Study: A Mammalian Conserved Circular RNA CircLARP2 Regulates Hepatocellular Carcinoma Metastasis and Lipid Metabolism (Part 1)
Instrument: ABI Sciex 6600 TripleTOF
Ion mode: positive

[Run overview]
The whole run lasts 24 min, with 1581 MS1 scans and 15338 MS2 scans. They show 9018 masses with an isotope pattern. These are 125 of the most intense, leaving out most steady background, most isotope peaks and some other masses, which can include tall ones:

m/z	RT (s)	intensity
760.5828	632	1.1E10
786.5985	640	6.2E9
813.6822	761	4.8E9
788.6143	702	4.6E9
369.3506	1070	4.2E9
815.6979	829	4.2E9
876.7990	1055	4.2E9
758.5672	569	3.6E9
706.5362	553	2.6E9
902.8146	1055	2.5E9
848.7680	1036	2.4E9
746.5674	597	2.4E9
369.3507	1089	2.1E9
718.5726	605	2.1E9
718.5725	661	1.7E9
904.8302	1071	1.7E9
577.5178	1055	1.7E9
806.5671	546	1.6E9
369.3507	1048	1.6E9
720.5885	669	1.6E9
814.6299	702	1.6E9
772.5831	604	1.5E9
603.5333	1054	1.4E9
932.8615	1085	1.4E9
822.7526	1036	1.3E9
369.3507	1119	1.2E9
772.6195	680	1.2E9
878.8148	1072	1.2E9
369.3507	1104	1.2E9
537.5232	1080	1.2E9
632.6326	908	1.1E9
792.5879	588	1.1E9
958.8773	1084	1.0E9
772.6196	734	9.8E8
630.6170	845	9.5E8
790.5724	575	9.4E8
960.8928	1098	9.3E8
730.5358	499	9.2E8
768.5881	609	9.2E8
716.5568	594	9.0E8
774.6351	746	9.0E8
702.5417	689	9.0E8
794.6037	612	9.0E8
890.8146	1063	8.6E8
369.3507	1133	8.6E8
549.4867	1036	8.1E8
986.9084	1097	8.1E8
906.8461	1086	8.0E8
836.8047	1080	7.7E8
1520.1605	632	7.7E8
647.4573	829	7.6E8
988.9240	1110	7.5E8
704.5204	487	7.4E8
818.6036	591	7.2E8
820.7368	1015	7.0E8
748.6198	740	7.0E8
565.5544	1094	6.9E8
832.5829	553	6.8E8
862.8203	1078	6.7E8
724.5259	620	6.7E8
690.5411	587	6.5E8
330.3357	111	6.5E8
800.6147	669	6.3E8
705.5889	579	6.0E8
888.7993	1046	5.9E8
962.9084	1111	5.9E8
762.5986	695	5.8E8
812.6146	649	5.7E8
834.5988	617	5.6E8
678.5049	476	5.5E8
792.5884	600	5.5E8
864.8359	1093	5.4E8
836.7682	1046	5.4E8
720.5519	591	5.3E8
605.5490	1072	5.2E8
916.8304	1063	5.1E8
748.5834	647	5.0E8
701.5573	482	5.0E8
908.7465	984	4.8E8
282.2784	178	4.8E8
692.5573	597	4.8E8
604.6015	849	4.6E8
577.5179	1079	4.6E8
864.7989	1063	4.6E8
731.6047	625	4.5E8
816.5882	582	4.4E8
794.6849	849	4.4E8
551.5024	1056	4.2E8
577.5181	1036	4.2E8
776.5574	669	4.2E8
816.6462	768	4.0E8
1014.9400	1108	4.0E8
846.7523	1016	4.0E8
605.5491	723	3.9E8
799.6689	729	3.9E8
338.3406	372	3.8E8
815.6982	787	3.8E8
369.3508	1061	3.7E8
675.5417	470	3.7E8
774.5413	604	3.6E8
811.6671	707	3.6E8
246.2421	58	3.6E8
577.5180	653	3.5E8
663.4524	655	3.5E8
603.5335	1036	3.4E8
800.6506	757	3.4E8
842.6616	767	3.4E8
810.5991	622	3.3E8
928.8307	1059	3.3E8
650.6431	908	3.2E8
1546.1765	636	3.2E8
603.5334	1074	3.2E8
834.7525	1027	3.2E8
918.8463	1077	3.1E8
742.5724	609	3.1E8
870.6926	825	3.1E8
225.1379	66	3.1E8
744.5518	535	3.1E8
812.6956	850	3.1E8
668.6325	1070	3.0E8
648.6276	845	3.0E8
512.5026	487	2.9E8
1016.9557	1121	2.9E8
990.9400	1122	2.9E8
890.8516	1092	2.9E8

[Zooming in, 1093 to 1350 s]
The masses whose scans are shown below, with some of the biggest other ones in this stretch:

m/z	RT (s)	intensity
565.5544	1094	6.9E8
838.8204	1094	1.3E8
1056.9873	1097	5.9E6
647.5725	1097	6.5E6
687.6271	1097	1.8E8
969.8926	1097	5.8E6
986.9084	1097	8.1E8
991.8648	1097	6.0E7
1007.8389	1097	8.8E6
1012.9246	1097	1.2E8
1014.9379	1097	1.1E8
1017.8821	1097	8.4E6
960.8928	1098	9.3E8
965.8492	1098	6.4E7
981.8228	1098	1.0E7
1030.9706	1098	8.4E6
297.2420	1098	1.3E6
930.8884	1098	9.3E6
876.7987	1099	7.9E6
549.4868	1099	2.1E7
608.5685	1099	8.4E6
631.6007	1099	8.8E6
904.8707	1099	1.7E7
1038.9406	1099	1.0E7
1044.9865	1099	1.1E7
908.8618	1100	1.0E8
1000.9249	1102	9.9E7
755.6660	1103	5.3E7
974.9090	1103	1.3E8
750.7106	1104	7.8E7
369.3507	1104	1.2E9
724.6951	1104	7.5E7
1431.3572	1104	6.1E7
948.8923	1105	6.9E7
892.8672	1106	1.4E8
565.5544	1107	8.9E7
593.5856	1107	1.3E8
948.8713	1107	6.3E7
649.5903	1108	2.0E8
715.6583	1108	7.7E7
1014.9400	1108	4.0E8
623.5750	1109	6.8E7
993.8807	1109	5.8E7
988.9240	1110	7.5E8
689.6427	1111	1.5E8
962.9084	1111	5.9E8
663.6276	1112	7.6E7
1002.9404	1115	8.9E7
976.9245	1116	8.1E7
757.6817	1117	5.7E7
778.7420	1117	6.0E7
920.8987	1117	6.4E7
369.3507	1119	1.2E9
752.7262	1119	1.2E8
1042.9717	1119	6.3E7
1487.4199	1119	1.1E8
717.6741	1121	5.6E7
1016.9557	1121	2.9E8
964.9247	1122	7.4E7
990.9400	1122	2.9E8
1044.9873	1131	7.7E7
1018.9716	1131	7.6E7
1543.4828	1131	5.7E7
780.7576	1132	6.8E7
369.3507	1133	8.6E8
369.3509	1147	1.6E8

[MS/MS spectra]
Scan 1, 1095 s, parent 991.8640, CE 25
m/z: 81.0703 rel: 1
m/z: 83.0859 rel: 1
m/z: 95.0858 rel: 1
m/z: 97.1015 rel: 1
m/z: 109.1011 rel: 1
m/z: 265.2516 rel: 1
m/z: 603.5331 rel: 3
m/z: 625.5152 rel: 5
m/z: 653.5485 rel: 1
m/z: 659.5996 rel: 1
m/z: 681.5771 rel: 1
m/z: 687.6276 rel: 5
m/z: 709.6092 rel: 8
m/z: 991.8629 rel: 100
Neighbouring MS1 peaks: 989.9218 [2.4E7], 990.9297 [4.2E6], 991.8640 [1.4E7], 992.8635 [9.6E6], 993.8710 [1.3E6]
Ion formula probably C63H116NaO6+.
Peak formulas, by exact mass:
- 81.0703 C6H9+
- 83.0859 C6H11+
- 95.0858 C7H11+
- 97.1015 C7H13+
- 109.1011 C8H13+
- 603.5331 C37H72NaO4+
- 625.5152 C39H70NaO4+
- 653.5485 C41H74NaO4+
- 659.5996 C43H79O4+
- 709.6092 C45H82NaO4+
- 991.8629 C63H116NaO6+ precursor

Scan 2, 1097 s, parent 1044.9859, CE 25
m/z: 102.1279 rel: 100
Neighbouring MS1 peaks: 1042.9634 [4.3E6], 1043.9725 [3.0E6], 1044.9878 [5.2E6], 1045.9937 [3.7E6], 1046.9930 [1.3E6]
Ion formula probably C67H130NO6+. (p = 0.82)

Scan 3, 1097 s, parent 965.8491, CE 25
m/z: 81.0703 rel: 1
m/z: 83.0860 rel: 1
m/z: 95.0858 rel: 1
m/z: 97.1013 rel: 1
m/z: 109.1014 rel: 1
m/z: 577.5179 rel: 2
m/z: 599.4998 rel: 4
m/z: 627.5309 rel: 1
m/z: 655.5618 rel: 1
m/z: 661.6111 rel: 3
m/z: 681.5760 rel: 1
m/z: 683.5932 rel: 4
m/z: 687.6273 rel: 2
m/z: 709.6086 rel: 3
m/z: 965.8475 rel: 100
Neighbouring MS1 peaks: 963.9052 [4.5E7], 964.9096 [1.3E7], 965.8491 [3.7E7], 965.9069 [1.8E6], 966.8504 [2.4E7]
The ion is C61H114NaO6+. (p = 0.99).
Peak formulas, by exact mass:
- 81.0703 C6H9+
- 83.0860 C6H11+
- 95.0858 C7H11+
- 97.1013 C7H13+
- 109.1014 C8H13+
- 599.4998 C37H68NaO4+
- 627.5309 C39H72NaO4+
- 661.6111 C41H82NaO4+
- 965.8475 C61H114NaO6+ precursor

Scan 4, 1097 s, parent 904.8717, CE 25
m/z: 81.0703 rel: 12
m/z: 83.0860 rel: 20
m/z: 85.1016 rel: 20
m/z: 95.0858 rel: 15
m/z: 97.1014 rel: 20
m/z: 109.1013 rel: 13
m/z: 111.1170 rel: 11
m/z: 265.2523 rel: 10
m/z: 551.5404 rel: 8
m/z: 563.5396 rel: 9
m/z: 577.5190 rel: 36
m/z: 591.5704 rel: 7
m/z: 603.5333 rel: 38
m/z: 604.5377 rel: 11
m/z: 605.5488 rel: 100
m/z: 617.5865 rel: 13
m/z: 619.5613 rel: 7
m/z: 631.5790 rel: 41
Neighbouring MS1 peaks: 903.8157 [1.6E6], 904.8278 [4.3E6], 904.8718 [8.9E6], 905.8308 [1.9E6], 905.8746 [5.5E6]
By mass alone: 111.1170 C8H15+, 109.1013 C8H13+, 97.1014 C7H13+, 95.0858 C7H11+, 85.1016 C6H13+, 83.0860 C6H11+, 81.0703 C6H9+. No formula scored well. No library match.

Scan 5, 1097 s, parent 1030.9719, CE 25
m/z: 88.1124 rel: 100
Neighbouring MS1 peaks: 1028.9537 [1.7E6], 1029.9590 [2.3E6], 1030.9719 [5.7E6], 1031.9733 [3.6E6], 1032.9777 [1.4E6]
Ion formula probably C66H128NO6+. (p = 0.83)

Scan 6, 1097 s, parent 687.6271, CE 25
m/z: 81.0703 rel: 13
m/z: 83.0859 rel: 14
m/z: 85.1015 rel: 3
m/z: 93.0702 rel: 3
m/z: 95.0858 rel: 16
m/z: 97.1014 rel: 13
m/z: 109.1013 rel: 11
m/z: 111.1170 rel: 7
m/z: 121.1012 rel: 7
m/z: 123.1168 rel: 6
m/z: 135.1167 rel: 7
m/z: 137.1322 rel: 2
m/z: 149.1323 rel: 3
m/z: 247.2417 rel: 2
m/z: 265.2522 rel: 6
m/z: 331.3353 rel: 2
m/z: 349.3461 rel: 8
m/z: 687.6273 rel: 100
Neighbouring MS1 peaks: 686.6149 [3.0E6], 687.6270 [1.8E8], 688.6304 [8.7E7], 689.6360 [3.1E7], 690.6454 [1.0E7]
The ion is C45H83O4+. (p = 0.99). Class: Glycerolipids.
Peak formulas, by exact mass:
- 81.0703 C6H9+
- 83.0859 C6H11+
- 85.1015 C6H13+
- 93.0702 C7H9+
- 95.0858 C7H11+
- 97.1014 C7H13+
- 109.1013 C8H13+
- 111.1170 C8H15+
- 121.1012 C9H13+
- 123.1168 C9H15+
- 135.1167 C10H15+
- 137.1322 C10H17+
- 149.1323 C11H17+
- 247.2417 C18H31+
- 265.2522 C18H33O+
- 331.3353 C24H43+
- 349.3461 C24H45O+
- 687.6273 C45H83O4+ precursor

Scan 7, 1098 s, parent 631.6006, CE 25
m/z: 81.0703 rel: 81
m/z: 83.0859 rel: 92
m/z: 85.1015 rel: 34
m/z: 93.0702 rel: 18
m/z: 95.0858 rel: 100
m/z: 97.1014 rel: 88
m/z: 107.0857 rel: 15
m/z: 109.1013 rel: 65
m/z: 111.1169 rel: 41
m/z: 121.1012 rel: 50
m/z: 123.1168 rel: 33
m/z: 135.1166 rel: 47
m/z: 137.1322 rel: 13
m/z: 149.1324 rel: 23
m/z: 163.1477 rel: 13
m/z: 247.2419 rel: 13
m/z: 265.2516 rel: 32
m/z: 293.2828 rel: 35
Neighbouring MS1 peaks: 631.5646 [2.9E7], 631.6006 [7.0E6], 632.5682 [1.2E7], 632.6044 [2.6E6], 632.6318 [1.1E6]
Candidate ion formulas, none certain: C42H79O3+ 0.82. Top candidate: [M+H]+ of C42H78O3. Assuming C42H79O3+: fragments: 247.2419 C18H31+, 163.1477 C12H19+, 149.1324 C11H17+, 137.1322 C10H17+, 135.1166 C10H15+, 123.1168 C9H15+, 121.1012 C9H13+, 111.1169 C8H15+, 109.1013 C8H13+, 107.0857 C8H11+, 97.1014 C7H13+, 95.0858 C7H11+, 93.0702 C7H9+, 85.1015 C6H13+, 83.0859 C6H11+, 81.0703 C6H9+. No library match. The spectrum may be mixed.

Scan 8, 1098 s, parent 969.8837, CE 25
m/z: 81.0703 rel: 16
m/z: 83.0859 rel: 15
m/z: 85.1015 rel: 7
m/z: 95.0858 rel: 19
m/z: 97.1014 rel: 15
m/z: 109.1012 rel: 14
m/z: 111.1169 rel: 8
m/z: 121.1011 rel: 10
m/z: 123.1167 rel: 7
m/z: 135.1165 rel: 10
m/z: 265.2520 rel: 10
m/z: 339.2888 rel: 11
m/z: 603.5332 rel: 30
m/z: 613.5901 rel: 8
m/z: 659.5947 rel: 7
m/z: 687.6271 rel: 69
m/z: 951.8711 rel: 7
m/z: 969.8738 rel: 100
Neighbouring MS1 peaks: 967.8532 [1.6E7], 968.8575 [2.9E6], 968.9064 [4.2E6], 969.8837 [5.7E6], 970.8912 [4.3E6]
By mass alone: 135.1165 C10H15+, 123.1167 C9H15+, 121.1011 C9H13+, 111.1169 C8H15+, 109.1012 C8H13+, 97.1014 C7H13+, 95.0858 C7H11+, 85.1015 C6H13+, 83.0859 C6H11+, 81.0703 C6H9+. No formula scored well. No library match.

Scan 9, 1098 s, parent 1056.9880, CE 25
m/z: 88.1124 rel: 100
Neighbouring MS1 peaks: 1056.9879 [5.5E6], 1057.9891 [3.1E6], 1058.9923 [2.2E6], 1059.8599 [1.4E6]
Ion formula probably C68H130NO6+. (p = 0.88)

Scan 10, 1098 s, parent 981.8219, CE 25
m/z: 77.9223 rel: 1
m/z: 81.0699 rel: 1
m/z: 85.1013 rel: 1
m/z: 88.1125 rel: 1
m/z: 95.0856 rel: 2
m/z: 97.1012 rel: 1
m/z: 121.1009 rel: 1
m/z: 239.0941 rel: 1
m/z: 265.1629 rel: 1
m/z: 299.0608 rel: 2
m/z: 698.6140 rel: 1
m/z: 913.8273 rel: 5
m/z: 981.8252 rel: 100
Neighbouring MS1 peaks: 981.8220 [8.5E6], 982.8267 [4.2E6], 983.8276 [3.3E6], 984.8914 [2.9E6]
Elutes with scan 3, and the two masses fit one molecule, C61H114O6, as [M+Na]+ there and [M+K]+ here. So this ion is probably C61H114KO6+.

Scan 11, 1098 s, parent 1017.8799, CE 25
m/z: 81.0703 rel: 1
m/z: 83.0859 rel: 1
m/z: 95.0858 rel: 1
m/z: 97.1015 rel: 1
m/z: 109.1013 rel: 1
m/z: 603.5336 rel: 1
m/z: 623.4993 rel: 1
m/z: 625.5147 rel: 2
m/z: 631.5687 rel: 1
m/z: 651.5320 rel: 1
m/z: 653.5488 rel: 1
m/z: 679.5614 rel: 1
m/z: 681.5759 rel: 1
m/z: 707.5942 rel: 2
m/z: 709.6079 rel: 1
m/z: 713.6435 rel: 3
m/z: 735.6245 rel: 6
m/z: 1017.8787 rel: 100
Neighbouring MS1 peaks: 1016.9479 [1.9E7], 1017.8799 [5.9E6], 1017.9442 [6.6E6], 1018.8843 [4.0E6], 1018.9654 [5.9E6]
Ion formula probably C65H118NaO6+.
Peak formulas, by exact mass:
- 81.0703 C6H9+
- 83.0859 C6H11+
- 95.0858 C7H11+
- 97.1015 C7H13+
- 109.1013 C8H13+
- 631.5687 C41H75O4+
- 651.5320 C41H72NaO4+
- 707.5942 C45H80NaO4+
- 735.6245 C47H84NaO4+
- 1017.8787 C65H118NaO6+ precursor

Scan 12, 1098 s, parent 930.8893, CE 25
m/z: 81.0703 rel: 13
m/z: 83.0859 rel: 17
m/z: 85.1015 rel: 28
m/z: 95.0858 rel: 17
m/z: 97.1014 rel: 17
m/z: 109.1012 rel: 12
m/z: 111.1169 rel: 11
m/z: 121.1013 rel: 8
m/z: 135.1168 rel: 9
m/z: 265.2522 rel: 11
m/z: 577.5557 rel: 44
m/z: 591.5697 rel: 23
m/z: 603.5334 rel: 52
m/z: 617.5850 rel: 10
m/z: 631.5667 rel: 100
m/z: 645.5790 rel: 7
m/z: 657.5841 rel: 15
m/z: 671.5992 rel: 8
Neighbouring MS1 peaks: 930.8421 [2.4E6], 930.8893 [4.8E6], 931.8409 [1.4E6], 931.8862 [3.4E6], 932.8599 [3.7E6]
By mass alone: 135.1168 C10H15+, 121.1013 C9H13+, 111.1169 C8H15+, 109.1012 C8H13+, 97.1014 C7H13+, 95.0858 C7H11+, 85.1015 C6H13+, 83.0859 C6H11+, 81.0703 C6H9+. No formula scored well. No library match.

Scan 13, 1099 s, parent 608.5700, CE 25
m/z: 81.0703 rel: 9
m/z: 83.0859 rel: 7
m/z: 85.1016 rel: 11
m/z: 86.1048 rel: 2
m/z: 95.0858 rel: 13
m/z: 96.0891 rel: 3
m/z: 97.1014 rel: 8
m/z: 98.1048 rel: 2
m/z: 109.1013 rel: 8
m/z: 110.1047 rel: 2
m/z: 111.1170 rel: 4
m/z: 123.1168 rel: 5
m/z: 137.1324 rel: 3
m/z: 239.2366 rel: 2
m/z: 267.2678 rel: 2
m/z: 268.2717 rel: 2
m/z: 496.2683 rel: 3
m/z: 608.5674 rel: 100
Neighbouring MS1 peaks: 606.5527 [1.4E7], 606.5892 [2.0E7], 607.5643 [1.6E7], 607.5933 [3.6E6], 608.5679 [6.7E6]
Ion formula probably C39H75O4+.

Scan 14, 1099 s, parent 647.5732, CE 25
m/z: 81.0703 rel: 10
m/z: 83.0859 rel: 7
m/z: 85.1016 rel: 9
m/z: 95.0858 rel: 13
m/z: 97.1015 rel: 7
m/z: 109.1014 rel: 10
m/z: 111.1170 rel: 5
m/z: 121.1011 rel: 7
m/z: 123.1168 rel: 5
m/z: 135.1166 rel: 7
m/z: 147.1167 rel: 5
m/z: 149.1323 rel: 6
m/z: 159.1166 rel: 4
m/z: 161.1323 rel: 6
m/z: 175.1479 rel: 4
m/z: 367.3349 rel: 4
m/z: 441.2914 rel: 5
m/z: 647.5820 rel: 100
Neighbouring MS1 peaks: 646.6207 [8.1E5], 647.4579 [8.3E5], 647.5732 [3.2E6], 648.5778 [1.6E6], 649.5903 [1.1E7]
By mass alone: 161.1323 C12H17+, 159.1166 C12H15+, 149.1323 C11H17+, 147.1167 C11H15+, 135.1166 C10H15+, 123.1168 C9H15+, 121.1011 C9H13+, 111.1170 C8H15+, 109.1014 C8H13+, 97.1015 C7H13+, 95.0858 C7H11+, 85.1016 C6H13+, 83.0859 C6H11+, 81.0703 C6H9+. Candidate ion formulas, none certain: C45H75O2+ 0.34. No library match.

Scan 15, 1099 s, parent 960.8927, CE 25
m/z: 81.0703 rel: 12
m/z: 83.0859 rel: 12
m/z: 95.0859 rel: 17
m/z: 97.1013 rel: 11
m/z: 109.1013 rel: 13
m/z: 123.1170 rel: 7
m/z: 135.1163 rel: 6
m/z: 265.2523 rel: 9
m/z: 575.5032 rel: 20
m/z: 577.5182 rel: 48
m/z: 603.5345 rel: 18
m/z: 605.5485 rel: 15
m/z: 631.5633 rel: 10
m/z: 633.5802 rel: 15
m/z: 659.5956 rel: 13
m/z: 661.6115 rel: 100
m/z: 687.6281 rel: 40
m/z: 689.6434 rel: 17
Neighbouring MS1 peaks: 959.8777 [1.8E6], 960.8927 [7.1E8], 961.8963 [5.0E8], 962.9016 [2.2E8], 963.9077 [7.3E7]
Appears at about the same time as scan 3, and the two masses fit one molecule, C61H114O6, as [M+Na]+ there and [M+NH4]+ here. Level 3: TG 58:2 | C61H114O6 | [M+NH4]+.
Peak formulas, by exact mass:
- 81.0703 C6H9+
- 83.0859 C6H11+
- 95.0859 C7H11+
- 97.1013 C7H13+
- 109.1013 C8H13+
- 123.1170 C9H15+
- 135.1163 C10H15+
- 265.2523 C18H33O+
- 575.5032 C37H67O4+
- 577.5182 C37H69O4+
- 603.5345 C39H71O4+
- 633.5802 C41H77O4+
- 661.6115 C43H81O4+
- 687.6281 C45H83O4+
- 689.6434 C45H85O4+

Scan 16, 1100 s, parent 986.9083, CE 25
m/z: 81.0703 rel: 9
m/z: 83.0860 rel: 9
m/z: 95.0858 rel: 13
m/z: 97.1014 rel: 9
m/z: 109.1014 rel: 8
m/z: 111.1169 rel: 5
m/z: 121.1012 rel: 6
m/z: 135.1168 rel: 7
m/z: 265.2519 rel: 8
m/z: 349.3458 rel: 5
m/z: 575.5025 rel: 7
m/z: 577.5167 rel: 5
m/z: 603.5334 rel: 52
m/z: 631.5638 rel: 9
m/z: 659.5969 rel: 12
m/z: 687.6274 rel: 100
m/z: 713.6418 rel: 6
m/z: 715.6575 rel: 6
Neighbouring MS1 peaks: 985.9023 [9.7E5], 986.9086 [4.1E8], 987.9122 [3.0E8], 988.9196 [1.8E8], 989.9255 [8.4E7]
Elutes with scan 1, and together they fit one molecule, C63H116O6, as [M+Na]+ there and [M+NH4]+ here. Lipid: TG 60:3 (C63H116O6, [M+NH4]+).
Peak formulas, by exact mass:
- 81.0703 C6H9+
- 83.0860 C6H11+
- 95.0858 C7H11+
- 97.1014 C7H13+
- 109.1014 C8H13+
- 111.1169 C8H15+
- 121.1012 C9H13+
- 135.1168 C10H15+
- 265.2519 C18H33O+
- 349.3458 C24H45O+
- 575.5025 C37H67O4+
- 603.5334 C39H71O4+
- 659.5969 C43H79O4+
- 687.6274 C45H83O4+

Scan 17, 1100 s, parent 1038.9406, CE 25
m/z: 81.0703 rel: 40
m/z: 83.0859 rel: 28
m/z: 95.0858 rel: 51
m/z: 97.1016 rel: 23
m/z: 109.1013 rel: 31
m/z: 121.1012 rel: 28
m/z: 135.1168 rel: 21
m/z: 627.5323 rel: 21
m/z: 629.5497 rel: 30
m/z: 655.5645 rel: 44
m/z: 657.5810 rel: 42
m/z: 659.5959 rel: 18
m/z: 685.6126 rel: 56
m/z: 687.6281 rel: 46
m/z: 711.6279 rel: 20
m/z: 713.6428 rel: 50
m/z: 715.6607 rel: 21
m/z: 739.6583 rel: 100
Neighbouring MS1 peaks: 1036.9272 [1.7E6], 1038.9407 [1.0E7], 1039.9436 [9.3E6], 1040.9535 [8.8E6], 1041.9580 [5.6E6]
C67H124NO6+; most likely C67H120O6 as [M+NH4]+. No structure assigned. (p = 0.97).
Peak formulas, by exact mass:
- 81.0703 C6H9+
- 83.0859 C6H11+
- 95.0858 C7H11+
- 97.1016 C7H13+
- 109.1013 C8H13+
- 121.1012 C9H13+
- 135.1168 C10H15+
- 629.5497 C41H73O4+
- 655.5645 C43H75O4+
- 657.5810 C43H77O4+
- 659.5959 C43H79O4+
- 685.6126 C45H81O4+
- 687.6281 C45H83O4+
- 711.6279 C47H83O4+
- 713.6428 C47H85O4+
- 715.6607 C47H87O4+
- 739.6583 C49H87O4+

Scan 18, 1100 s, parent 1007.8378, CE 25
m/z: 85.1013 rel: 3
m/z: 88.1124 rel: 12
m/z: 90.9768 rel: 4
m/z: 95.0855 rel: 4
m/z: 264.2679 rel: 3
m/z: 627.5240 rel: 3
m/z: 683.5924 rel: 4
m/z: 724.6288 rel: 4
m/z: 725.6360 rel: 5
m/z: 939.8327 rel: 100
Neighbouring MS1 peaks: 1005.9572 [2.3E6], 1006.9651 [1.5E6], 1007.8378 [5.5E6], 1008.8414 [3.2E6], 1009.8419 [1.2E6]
Appears at about the same time as scan 16, and the two masses fit one molecule, C63H116O6, as [M+NH4]+ there and [M+K]+ here. That would make the ion C63H116KO6+.

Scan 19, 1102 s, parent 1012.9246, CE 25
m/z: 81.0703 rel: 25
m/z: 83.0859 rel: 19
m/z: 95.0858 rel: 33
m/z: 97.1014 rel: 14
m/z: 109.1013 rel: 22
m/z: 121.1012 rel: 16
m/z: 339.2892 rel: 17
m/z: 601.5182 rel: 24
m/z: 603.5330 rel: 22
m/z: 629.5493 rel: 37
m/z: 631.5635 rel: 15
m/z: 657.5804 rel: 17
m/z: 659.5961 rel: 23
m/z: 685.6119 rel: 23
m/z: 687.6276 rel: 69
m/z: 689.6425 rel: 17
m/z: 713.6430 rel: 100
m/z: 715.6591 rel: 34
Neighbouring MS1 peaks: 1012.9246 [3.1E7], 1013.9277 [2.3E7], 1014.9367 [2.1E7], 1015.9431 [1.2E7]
Level 3: TG 62:4 | C65H118O6 | [M+NH4]+.
Peak formulas, by exact mass:
- 81.0703 C6H9+
- 83.0859 C6H11+
- 95.0858 C7H11+
- 97.1014 C7H13+
- 109.1013 C8H13+
- 121.1012 C9H13+
- 339.2892 C21H39O3+
- 601.5182 C39H69O4+
- 629.5493 C41H73O4+
- 657.5804 C43H77O4+
- 659.5961 C43H79O4+
- 685.6119 C45H81O4+
- 687.6276 C45H83O4+
- 713.6430 C47H85O4+
- 715.6591 C47H87O4+

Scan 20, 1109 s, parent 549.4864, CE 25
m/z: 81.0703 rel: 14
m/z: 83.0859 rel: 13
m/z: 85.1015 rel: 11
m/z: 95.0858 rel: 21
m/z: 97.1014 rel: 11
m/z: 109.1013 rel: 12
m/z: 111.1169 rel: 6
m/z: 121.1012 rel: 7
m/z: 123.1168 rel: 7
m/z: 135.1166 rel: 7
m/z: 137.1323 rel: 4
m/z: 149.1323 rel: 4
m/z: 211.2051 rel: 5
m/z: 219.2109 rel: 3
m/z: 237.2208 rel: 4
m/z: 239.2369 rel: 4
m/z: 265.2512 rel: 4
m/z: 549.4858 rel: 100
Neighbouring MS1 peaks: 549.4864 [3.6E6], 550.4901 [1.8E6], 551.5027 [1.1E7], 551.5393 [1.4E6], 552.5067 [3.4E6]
The ion is C35H65O4+. (p = 1.00).
Peak formulas, by exact mass:
- 81.0703 C6H9+
- 83.0859 C6H11+
- 85.1015 C6H13+
- 95.0858 C7H11+
- 97.1014 C7H13+
- 109.1013 C8H13+
- 111.1169 C8H15+
- 121.1012 C9H13+
- 123.1168 C9H15+
- 135.1166 C10H15+
- 137.1323 C10H17+
- 149.1323 C11H17+
- 211.2051 C14H27O+
- 219.2109 C16H27+
- 237.2208 C16H29O+
- 239.2369 C16H31O+
- 549.4858 C35H65O4+ precursor

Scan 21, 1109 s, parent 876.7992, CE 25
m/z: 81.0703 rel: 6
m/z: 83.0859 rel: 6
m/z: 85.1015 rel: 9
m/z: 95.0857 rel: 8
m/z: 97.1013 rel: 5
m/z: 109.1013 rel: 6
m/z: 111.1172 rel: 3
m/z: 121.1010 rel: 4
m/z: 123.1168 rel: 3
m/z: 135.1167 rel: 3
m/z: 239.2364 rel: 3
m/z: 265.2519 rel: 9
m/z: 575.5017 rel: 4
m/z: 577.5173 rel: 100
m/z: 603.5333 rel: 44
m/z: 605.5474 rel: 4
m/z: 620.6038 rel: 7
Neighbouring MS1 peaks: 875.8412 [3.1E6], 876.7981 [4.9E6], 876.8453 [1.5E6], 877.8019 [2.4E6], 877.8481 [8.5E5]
Lipid: TG 52:2 (C55H102O6, [M+NH4]+). Sum composition; the individual chains are not resolved.
Peak formulas, by exact mass:
- 81.0703 C6H9+
- 83.0859 C6H11+
- 85.1015 C6H13+
- 95.0857 C7H11+
- 97.1013 C7H13+
- 109.1013 C8H13+
- 121.1010 C9H13+
- 603.5333 C39H71O4+

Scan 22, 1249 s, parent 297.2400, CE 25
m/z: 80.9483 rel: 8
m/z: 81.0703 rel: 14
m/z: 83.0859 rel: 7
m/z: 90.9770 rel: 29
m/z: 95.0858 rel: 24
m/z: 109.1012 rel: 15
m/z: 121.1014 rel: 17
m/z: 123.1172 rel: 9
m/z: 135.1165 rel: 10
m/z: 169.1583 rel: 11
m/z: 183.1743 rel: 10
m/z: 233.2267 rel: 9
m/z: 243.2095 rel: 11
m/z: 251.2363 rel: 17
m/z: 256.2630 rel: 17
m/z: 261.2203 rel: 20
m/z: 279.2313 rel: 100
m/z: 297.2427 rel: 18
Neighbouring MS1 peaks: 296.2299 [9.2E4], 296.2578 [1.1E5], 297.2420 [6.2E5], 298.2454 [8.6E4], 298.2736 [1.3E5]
Mass differences fit H2O to 279.2313, 2 H2O to 261.2203, CH2O2 to 251.2363, 3 H2O to 243.2095. By mass alone: 95.0858 C7H11+, 83.0859 C6H11+, 81.0703 C6H9+. No formula scored well. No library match.

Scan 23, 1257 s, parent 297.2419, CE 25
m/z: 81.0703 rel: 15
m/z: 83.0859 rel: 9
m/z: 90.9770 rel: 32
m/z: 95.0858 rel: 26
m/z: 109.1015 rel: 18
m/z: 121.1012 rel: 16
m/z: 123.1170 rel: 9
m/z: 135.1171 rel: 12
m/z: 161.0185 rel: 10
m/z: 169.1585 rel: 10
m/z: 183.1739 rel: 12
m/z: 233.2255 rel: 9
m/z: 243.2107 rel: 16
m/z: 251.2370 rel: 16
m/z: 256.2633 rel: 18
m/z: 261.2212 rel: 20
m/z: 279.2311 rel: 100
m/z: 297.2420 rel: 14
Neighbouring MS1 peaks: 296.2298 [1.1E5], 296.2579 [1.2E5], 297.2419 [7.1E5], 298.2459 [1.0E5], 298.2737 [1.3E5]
The ion is C18H33O3+. (p = 1.00).
Peak formulas, by exact mass:
- 81.0703 C6H9+
- 83.0859 C6H11+
- 95.0858 C7H11+
- 109.1015 C8H13+
- 121.1012 C9H13+
- 123.1170 C9H15+
- 135.1171 C10H15+
- 169.1585 C11H21O+
- 183.1739 C12H23O+
- 243.2107 C18H27+ (3 H2O lost)
- 251.2370 C17H31O+ (CH2O2 lost)
- 261.2212 C18H29O+ (2 H2O lost)
- 297.2420 C18H33O3+ precursor

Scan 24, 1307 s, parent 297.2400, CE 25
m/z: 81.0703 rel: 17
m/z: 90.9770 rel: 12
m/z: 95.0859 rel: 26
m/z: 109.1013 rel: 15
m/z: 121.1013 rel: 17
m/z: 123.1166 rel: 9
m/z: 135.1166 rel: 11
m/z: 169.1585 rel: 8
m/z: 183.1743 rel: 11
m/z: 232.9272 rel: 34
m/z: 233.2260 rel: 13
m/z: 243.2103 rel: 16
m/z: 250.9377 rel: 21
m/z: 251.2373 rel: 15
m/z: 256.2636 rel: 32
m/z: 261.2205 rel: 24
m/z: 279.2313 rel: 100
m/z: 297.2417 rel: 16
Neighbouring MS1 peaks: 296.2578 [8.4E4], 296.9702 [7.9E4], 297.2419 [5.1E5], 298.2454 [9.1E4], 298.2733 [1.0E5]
Mass differences fit H2O to 279.2313, 2 H2O to 261.2205, 3 H2O to 243.2103, CH2O2 + H2O to 233.2260. By mass alone: 95.0859 C7H11+, 81.0703 C6H9+. No formula scored well. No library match.

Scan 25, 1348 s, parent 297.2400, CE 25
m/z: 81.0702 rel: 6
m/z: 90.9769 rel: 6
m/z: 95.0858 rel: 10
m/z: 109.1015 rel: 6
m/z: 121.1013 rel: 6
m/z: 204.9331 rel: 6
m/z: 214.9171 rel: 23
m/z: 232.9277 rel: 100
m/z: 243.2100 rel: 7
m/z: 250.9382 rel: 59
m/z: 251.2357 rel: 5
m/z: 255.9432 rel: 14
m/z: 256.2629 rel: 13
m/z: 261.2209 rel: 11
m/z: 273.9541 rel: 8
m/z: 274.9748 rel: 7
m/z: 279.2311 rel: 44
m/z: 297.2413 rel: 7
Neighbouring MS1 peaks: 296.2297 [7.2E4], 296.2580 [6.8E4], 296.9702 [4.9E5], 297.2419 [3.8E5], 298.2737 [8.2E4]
Mass differences fit H2O to 279.2311. By mass alone: 95.0858 C7H11+, 81.0702 C6H9+. No formula scored well. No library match. The spectrum may be mixed.

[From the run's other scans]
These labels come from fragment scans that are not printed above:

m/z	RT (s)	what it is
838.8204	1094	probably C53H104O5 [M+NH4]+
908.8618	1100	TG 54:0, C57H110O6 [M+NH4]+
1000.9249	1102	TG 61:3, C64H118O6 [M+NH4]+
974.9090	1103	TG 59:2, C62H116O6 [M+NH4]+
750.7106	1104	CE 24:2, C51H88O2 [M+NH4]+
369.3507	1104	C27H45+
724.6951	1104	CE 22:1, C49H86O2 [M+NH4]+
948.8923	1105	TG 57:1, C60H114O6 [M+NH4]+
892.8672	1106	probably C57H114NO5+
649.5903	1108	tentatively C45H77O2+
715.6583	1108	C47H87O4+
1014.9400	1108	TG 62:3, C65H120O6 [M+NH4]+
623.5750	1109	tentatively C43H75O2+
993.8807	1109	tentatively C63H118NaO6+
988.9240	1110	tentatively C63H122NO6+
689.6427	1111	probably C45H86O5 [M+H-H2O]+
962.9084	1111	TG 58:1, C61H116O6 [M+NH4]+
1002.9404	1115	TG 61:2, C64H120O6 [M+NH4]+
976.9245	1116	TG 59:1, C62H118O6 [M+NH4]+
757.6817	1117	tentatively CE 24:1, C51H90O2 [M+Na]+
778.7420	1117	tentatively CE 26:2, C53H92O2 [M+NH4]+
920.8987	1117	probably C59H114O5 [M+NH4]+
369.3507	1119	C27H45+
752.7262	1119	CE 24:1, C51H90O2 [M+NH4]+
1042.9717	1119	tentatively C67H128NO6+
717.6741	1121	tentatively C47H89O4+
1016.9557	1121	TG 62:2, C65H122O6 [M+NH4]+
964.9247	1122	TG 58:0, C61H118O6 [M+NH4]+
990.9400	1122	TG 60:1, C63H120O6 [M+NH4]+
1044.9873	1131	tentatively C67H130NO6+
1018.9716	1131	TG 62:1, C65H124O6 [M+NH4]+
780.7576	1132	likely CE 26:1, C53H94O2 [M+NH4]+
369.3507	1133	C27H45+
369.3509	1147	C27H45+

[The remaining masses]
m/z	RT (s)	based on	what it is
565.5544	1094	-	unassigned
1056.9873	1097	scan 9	tentatively C68H130NO6+
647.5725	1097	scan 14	unassigned
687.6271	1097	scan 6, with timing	C45H83O4+, probably an in-source fragment of the molecule that gives 960.8928 (TG 58:2)
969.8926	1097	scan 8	unassigned
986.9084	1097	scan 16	TG 60:3, C63H116O6 [M+NH4]+
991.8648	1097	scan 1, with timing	probably [M+Na]+ of the molecule that gives 986.9084 (TG 60:3)
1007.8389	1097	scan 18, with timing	probably [M+K]+ of the molecule that gives 986.9084 (TG 60:3)
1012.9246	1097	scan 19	TG 62:4, C65H118O6 [M+NH4]+
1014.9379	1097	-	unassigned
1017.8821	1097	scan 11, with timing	probably [M+Na]+ of the molecule that gives 1012.9246 (TG 62:4)
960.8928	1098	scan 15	TG 58:2, C61H114O6 [M+NH4]+
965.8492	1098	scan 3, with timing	probably [M+Na]+ of the molecule that gives 960.8928 (TG 58:2)
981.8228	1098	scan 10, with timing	probably [M+K]+ of the molecule that gives 960.8928 (TG 58:2)
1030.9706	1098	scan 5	tentatively C66H128NO6+
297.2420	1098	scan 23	C18H33O3+
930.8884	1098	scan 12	unassigned
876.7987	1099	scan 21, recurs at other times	TG 52:2, C55H102O6 [M+NH4]+ (perhaps background, or a peak's tail)
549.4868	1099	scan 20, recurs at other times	C35H65O4+ (perhaps background, or a peak's tail)
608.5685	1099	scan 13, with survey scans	probably an isotope peak of 607.5643
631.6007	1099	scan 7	unassigned
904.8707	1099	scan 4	unassigned
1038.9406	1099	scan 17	probably C67H120O6 [M+NH4]+
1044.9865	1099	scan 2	tentatively C67H130NO6+
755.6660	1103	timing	probably [M+Na]+ of the molecule that gives 750.7106 (CE 24:2)
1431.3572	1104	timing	probably [2M+NH4]+ of the molecule that gives 724.6951 (CE 22:1)
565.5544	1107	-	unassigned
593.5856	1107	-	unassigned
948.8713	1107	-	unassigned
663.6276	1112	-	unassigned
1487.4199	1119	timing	probably [2M+NH4]+ of the molecule that gives 752.7262 (CE 24:1)
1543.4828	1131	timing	probably [2M+NH4]+ of the molecule that gives 780.7576 (likely CE 26:1)

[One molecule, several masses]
- At 1097 s, 3 masses probably come from one molecule, TG 60:3 (C63H116O6): 986.9084 [M+NH4]+, 991.8648 [M+Na]+ and 1007.8389 [M+K]+.
- At 1097 s, 2 masses probably come from one molecule, TG 62:4 (C65H118O6): 1012.9246 [M+NH4]+ and 1017.8821 [M+Na]+.
- At 1098 s, 4 masses probably come from one molecule, TG 58:2 (C61H114O6): 960.8928 [M+NH4]+, 965.8492 [M+Na]+, 981.8228 [M+K]+ and 687.6271 fragment.
- At 1104 s, 2 masses probably come from one molecule, CE 24:2 (C51H88O2): 750.7106 [M+NH4]+ and 755.6660 [M+Na]+.
- At 1104 s, 2 masses probably come from one molecule, CE 22:1 (C49H86O2): 724.6951 [M+NH4]+ and 1431.3572 [2M+NH4]+.
- At 1119 s, 2 masses probably come from one molecule, CE 24:1 (C51H90O2): 752.7262 [M+NH4]+ and 1487.4199 [2M+NH4]+.
- At 1132 s, 2 masses probably come from one molecule, likely CE 26:1 (C53H94O2): 780.7576 [M+NH4]+ and 1543.4828 [2M+NH4]+.